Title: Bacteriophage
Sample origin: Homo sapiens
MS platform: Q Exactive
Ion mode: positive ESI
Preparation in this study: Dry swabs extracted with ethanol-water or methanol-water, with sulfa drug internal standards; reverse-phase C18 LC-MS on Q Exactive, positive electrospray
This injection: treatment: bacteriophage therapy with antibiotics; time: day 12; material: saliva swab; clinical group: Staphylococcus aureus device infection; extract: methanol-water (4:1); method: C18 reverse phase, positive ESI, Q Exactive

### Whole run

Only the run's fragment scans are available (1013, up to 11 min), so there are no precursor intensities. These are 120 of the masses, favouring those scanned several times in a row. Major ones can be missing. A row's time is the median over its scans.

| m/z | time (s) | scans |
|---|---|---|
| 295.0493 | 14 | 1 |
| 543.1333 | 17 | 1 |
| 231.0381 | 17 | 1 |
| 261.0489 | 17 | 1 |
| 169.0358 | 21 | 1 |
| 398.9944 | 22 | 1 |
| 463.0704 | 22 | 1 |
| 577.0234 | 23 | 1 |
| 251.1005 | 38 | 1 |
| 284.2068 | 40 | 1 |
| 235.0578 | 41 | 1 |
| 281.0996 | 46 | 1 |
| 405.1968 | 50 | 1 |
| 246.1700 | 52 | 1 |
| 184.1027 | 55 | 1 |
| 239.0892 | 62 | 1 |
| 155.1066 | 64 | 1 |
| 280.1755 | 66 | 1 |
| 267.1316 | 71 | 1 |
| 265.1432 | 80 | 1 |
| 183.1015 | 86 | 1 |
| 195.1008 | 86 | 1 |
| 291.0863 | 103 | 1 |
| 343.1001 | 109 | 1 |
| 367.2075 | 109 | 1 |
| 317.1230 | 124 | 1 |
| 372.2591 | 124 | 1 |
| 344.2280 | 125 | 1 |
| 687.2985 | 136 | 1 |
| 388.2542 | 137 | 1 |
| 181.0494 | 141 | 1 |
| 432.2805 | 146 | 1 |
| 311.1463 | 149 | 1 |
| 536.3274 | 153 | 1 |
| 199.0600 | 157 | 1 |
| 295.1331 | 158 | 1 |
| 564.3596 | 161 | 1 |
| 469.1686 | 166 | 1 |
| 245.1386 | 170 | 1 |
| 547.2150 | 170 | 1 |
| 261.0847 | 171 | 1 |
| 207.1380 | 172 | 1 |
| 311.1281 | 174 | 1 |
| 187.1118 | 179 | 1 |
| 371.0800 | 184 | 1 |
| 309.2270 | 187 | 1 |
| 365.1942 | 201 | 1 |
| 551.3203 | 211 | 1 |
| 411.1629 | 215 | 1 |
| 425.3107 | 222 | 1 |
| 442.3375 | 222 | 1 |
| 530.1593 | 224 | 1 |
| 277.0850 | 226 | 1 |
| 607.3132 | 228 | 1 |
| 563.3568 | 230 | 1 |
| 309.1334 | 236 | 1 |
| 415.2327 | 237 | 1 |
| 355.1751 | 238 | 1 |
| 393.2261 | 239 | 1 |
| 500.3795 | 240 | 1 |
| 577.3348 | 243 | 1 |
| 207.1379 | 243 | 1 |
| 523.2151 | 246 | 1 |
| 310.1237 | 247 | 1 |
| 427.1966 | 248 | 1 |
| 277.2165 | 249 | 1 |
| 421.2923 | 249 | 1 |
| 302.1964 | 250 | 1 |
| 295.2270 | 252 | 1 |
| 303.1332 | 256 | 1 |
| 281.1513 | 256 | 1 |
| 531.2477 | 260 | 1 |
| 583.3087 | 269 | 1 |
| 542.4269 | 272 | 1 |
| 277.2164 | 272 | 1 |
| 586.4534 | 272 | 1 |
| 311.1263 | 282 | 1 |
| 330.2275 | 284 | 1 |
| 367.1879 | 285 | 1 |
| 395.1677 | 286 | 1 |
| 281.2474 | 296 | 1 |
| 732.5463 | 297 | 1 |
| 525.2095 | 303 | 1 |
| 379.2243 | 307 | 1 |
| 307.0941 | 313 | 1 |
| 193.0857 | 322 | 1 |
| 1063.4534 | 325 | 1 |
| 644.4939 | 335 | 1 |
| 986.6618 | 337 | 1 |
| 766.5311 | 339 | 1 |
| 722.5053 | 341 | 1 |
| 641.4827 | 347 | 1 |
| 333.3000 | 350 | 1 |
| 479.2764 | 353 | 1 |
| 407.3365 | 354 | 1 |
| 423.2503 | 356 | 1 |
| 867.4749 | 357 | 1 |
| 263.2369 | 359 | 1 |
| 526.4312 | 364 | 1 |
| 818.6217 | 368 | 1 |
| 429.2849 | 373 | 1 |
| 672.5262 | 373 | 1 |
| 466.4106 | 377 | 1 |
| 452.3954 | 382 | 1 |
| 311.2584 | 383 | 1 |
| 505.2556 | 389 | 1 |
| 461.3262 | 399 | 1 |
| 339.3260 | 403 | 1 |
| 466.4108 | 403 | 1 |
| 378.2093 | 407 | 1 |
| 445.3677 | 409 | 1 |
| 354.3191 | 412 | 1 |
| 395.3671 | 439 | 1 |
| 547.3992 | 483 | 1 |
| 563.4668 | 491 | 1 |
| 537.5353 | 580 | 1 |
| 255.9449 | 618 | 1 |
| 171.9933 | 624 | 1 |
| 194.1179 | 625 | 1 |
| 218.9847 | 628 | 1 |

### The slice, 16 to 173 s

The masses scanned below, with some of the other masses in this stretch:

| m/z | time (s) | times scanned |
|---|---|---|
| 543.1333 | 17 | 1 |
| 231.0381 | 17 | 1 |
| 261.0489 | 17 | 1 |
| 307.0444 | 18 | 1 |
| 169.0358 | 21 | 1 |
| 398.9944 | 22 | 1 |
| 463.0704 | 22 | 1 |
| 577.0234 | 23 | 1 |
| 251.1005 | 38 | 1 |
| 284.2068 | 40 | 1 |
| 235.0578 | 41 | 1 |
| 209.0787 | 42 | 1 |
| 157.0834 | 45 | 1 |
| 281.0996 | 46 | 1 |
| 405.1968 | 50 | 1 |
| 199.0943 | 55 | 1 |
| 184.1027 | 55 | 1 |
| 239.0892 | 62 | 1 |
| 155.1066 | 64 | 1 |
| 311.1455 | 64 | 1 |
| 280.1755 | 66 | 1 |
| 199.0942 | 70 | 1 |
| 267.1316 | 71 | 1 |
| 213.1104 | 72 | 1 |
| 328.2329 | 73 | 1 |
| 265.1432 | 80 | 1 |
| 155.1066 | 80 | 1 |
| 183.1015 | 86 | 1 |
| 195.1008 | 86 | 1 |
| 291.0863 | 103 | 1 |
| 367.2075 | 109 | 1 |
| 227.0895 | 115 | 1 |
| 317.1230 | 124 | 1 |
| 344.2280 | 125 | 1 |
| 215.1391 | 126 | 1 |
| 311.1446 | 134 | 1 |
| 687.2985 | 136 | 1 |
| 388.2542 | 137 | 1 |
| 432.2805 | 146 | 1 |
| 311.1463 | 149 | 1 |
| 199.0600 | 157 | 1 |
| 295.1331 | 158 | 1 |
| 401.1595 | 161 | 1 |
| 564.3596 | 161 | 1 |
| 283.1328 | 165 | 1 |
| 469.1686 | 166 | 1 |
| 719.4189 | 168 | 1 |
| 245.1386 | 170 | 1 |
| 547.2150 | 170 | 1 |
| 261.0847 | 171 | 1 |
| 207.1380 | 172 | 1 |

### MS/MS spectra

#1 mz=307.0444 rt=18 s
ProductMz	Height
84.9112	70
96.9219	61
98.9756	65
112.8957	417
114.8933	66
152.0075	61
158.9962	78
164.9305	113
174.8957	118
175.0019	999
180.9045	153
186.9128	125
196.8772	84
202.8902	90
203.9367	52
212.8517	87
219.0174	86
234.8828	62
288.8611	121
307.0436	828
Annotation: Reads as inorganic or metal-containing ion. (p = 0.65)

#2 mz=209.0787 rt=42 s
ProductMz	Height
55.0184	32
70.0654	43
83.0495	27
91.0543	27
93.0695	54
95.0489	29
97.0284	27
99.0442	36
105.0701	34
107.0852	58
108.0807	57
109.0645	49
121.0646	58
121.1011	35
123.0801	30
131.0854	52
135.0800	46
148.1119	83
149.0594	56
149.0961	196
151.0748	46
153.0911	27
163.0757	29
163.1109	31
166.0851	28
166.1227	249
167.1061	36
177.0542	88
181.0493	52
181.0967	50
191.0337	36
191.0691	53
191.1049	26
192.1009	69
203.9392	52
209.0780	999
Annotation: Neutral losses: H2O to 191.0691. Fragments with one fitting formula: 123.0801 C8H11O+, 109.0645 C7H9O+, 107.0852 C8H11+, 99.0442 C5H7O2+, 97.0284 C5H5O2+, 95.0489 C6H7O+, 93.0695 C7H9+, 83.0495 C5H7O+, 70.0654 C4H8N+. No confident formula. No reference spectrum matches.

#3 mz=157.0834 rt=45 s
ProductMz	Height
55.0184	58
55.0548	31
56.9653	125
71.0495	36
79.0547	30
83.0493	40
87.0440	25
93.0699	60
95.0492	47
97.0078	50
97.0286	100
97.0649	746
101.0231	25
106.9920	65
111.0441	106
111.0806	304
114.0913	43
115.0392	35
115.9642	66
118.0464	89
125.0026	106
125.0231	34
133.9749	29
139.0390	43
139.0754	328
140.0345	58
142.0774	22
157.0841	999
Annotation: Best ion formula, uncertain: C6H14NaO3+. This spectrum alone may not be enough to confirm it.

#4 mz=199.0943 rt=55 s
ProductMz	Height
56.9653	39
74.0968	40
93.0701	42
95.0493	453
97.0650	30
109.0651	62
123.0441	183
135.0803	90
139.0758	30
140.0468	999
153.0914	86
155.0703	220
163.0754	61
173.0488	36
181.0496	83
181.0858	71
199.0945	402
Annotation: Best ion formula, uncertain: C8H16NaO4+. This ion alone may not settle the call.

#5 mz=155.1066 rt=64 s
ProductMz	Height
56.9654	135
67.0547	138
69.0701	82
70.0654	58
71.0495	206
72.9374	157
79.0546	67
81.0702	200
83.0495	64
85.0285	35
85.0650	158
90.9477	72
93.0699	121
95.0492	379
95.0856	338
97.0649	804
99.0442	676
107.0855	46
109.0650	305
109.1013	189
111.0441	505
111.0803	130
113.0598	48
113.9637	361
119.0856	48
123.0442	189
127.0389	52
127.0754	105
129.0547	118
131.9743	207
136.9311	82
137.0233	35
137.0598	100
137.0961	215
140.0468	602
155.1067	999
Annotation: C9H15O2+; most likely C9H14O2 as [M+H]+. No structure assigned. (p = 0.84).
Peak formulas, by exact mass:
- 67.0547 = C5H7+
- 69.0701 = C5H9+
- 71.0495 = C4H7O+
- 79.0546 = C6H7+
- 81.0702 = C6H9+
- 83.0495 = C5H7O+
- 85.0285 = C4H5O2+
- 85.0650 = C5H9O+
- 93.0699 = C7H9+
- 95.0492 = C6H7O+
- 95.0856 = C7H11+
- 97.0649 = C6H9O+
- 99.0442 = C5H7O2+
- 107.0855 = C8H11+
- 109.0650 = C7H9O+
- 109.1013 = C8H13+
- 111.0441 = C6H7O2+
- 111.0803 = C7H11O+
- 113.0598 = C6H9O2+
- 119.0856 = C9H11+
- 127.0754 = C7H11O2+
- 137.0961 = C9H13O+
- 155.1067 = precursor

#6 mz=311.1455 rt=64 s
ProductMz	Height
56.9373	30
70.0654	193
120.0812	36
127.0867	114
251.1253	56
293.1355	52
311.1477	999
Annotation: Neutral losses: H2O to 293.1355, C2H4O2 to 251.1253. Fragments with one fitting formula: 127.0867 C6H11N2O+, 70.0654 C4H8N+. Ranked ion formulas (unconfirmed): C12H19N6O4+ 0.50; C11H23N2O8+ 0.18. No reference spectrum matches.

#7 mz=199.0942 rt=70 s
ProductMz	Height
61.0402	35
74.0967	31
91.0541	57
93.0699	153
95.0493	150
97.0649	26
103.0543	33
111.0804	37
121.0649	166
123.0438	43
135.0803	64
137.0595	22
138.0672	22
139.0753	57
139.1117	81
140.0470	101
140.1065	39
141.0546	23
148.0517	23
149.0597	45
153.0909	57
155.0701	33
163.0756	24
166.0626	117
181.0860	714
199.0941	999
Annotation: Composition C8H16NaO4+; not identified further. This ion alone may not settle the call.

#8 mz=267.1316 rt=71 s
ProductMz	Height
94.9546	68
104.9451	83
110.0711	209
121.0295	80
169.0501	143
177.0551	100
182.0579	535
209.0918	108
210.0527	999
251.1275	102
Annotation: Fragments with one fitting formula: 110.0711 C5H8N3+. No confident formula. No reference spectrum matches.

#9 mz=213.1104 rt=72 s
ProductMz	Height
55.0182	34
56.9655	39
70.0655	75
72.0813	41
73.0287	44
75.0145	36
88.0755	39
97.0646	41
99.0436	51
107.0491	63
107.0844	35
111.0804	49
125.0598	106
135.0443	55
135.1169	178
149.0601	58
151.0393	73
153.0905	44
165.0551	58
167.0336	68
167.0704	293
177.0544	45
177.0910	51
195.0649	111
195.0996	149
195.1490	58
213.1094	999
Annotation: Neutral losses: H2O to 195.0996, C2H4O2 to 153.0905. Fragments with one fitting formula: 135.1169 C10H15+, 125.0598 C7H9O2+, 111.0804 C7H11O+, 107.0491 C7H7O+, 99.0436 C5H7O2+, 97.0646 C6H9O+, 88.0755 C4H10NO+, 73.0287 C3H5O2+, 72.0813 C4H10N+, 70.0655 C4H8N+. No confident formula. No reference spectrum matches.

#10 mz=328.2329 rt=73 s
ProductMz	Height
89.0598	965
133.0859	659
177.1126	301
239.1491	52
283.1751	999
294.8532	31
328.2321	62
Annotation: Tentatively CCOCCOCCOCCOCCOCCOCCO (C14H30O7, [M+NH4]+). (p = 0.63). Class: Organooxygen compounds.
Ranked candidates for C14H30O7 [M+NH4]+:
- CCOCCOCCOCCOCCOCCOCCO 0.63
- not listed 0.37
Peak formulas, by exact mass:
- 89.0598 = C4H9O2+
- 133.0859 = C6H13O3+
- 177.1126 = C8H17O4+
- 239.1491 = C10H23O6+
- 283.1751 = C12H27O7+
- 328.2321 = precursor

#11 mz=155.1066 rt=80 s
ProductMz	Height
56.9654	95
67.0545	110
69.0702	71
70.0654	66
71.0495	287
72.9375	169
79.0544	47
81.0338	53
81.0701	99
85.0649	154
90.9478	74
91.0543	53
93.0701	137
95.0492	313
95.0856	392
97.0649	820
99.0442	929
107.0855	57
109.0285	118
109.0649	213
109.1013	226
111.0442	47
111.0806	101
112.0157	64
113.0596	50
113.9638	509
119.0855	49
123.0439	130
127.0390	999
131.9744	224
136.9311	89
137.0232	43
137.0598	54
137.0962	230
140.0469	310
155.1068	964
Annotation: C9H15O2+; most likely C9H14O2 as [M+H]+. No structure assigned. (p = 0.86).
Peak formulas, by exact mass:
- 67.0545 = C5H7+
- 69.0702 = C5H9+
- 71.0495 = C4H7O+
- 79.0544 = C6H7+
- 81.0338 = C5H5O+
- 81.0701 = C6H9+
- 85.0649 = C5H9O+
- 91.0543 = C7H7+
- 93.0701 = C7H9+
- 95.0492 = C6H7O+
- 95.0856 = C7H11+
- 97.0649 = C6H9O+
- 99.0442 = C5H7O2+
- 107.0855 = C8H11+
- 109.0649 = C7H9O+
- 109.1013 = C8H13+
- 111.0442 = C6H7O2+
- 111.0806 = C7H11O+
- 113.0596 = C6H9O2+
- 119.0855 = C9H11+
- 137.0962 = C9H13O+
- 155.1068 = precursor

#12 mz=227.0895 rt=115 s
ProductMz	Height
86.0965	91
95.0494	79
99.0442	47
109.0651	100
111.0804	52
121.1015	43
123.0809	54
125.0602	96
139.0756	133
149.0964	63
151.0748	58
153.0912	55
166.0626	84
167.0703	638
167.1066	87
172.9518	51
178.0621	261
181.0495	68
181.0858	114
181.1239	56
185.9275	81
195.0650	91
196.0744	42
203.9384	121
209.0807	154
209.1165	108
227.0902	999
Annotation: Fragments with one fitting formula: 111.0804 C7H11O+, 99.0442 C5H7O2+. No confident formula. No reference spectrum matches.

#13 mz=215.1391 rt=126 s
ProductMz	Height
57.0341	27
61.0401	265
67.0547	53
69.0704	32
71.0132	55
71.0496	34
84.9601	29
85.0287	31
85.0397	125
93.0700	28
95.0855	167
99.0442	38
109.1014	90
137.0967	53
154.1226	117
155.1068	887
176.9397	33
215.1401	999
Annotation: Tentatively Dethiobiotin, CC1NC(=O)NC1CCCCCC(=O)O (C10H18N2O3, [M+H]+). (p = 0.59).
Ranked candidates for C10H18N2O3 [M+H]+:
- Dethiobiotin, CC1NC(=O)NC1CCCCCC(=O)O 0.59
- not listed 0.41
Peak formulas, by exact mass:
- 67.0547 = C5H7+
- 71.0132 = C3H3O2+
- 85.0397 = C3H5N2O+
- 95.0855 = C7H11+
- 99.0442 = C5H7O2+
- 109.1014 = C8H13+
- 137.0967 = C9H13O+
- 154.1226 = C9H16NO+
- 155.1068 = C9H15O2+
- 215.1401 = precursor

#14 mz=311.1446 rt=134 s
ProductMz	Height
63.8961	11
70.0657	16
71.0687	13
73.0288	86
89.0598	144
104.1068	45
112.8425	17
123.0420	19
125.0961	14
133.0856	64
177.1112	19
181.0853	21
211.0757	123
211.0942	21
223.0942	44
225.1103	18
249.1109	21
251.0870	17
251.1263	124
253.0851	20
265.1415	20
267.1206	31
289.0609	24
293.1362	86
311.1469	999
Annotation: Fragments with one fitting formula: 133.0856 C6H13O3+, 125.0961 C8H13O+, 104.1068 C5H14NO+, 89.0598 C4H9O2+, 73.0288 C3H5O2+, 70.0657 C4H8N+. No confident formula. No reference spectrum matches.

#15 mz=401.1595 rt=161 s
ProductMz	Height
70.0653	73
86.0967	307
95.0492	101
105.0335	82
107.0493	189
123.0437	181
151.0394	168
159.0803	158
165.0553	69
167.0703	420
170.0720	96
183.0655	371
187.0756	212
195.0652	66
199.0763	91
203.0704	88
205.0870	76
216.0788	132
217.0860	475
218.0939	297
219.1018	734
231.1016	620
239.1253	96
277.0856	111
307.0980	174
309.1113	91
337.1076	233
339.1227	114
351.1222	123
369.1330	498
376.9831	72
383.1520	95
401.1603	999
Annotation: Neutral losses: CH4O to 369.1330. Fragments with one fitting formula: 123.0437 C7H7O2+, 107.0493 C7H7O+, 95.0492 C6H7O+, 86.0967 C5H12N+, 70.0653 C4H8N+. No confident formula. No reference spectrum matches.

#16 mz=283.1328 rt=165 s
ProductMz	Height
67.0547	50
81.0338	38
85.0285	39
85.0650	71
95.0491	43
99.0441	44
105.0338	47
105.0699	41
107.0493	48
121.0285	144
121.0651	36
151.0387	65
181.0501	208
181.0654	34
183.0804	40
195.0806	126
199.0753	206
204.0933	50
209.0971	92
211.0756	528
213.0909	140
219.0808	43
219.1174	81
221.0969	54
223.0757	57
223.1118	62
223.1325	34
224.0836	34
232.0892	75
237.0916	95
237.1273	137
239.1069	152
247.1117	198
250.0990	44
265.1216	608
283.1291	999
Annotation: Neutral losses: H2O to 265.1216, 2 H2O to 247.1117, CH2O2 to 237.1273, C2H6O to 237.0916. Fragments with one fitting formula: 151.0387 C8H7O3+, 121.0651 C8H9O+, 107.0493 C7H7O+, 105.0699 C8H9+, 99.0441 C5H7O2+, 95.0491 C6H7O+, 85.0650 C5H9O+, 85.0285 C4H5O2+, 81.0338 C5H5O+, 67.0547 C5H7+. No confident formula. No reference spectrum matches.

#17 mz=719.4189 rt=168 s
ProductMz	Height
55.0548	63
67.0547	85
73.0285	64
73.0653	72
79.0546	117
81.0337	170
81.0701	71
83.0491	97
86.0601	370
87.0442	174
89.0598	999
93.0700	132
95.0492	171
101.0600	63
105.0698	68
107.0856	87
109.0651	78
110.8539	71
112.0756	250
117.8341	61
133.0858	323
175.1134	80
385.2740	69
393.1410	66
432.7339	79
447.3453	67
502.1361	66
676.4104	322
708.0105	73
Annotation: Fragments with one fitting formula: 133.0858 C6H13O3+, 112.0756 C6H10NO+, 109.0651 C7H9O+, 107.0856 C8H11+, 105.0698 C8H9+, 101.0600 C5H9O2+, 95.0492 C6H7O+, 93.0700 C7H9+, 89.0598 C4H9O2+, 87.0442 C4H7O2+, 86.0601 C4H8NO+, 83.0491 C5H7O+, 81.0701 C6H9+, 81.0337 C5H5O+, 79.0546 C6H7+, 73.0653 C4H9O+, 73.0285 C3H5O2+, 67.0547 C5H7+, 55.0548 C4H7+. No confident formula. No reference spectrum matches.

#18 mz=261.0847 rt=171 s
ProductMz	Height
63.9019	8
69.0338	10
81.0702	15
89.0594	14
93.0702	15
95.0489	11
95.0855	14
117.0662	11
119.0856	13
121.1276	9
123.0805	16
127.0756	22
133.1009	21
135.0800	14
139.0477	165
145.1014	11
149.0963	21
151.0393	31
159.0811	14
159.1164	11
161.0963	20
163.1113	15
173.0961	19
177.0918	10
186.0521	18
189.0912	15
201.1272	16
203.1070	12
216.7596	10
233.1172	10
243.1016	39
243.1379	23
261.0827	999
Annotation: Neutral losses: C2H5NO2 to 186.0521. Fragments with one fitting formula: 127.0756 C7H11O2+, 123.0805 C8H11O+, 117.0662 C4H9N2O2+, 95.0855 C7H11+, 95.0489 C6H7O+, 93.0702 C7H9+, 89.0594 C4H9O2+, 81.0702 C6H9+, 69.0338 C4H5O+. No confident formula. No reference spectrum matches.

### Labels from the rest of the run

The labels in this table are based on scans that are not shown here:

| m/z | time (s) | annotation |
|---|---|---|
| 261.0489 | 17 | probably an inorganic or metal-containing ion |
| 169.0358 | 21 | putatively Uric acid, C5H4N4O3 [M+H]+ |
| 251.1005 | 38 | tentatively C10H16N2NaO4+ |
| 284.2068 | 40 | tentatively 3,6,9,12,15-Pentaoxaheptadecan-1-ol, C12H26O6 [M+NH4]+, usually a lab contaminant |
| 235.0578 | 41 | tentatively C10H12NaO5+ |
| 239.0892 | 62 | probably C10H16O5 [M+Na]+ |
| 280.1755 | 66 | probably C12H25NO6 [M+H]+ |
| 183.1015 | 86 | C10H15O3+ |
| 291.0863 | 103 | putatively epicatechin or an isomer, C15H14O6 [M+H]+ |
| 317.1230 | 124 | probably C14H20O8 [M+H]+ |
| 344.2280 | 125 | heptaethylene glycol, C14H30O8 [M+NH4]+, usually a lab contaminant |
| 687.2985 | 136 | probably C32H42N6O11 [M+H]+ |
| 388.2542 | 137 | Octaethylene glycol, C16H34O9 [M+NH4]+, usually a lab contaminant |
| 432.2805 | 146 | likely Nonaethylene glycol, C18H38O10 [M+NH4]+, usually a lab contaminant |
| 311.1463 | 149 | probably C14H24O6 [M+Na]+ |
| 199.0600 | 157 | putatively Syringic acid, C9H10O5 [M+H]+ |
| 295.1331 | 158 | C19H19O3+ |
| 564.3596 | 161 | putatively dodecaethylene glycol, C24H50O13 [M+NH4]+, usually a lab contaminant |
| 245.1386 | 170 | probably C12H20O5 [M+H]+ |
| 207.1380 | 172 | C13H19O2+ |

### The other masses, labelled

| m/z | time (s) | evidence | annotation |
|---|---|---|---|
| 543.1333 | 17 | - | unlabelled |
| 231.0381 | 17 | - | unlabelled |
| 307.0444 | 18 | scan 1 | probably an inorganic or metal-containing ion |
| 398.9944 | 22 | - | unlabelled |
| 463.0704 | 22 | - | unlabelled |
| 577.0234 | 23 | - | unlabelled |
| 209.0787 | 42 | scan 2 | unlabelled |
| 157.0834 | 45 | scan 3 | tentatively C6H14NaO3+ |
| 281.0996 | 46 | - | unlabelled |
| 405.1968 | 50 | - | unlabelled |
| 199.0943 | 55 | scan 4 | tentatively C8H16NaO4+ |
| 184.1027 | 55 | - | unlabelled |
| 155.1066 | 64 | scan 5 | probably C9H14O2 [M+H]+ |
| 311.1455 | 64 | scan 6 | unlabelled |
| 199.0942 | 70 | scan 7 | probably C8H16NaO4+ |
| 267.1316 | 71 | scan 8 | unlabelled |
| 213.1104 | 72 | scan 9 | unlabelled |
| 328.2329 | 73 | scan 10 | tentatively CCOCCOCCOCCOCCOCCOCCO, C14H30O7 [M+NH4]+, usually a lab contaminant |
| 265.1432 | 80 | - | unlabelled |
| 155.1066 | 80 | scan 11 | probably C9H14O2 [M+H]+ |
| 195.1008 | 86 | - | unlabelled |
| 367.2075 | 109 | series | likely an ethoxylated polymer, in a series with steps of C2H4O |
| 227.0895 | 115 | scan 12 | unlabelled |
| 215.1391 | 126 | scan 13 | tentatively Dethiobiotin, C10H18N2O3 [M+H]+ |
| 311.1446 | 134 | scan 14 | unlabelled |
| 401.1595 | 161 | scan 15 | unlabelled |
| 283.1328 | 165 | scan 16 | unlabelled |
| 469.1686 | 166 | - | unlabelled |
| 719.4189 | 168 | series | likely an ethoxylated polymer, in a series with steps of C2H4O |
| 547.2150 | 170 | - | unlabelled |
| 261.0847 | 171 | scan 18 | unlabelled |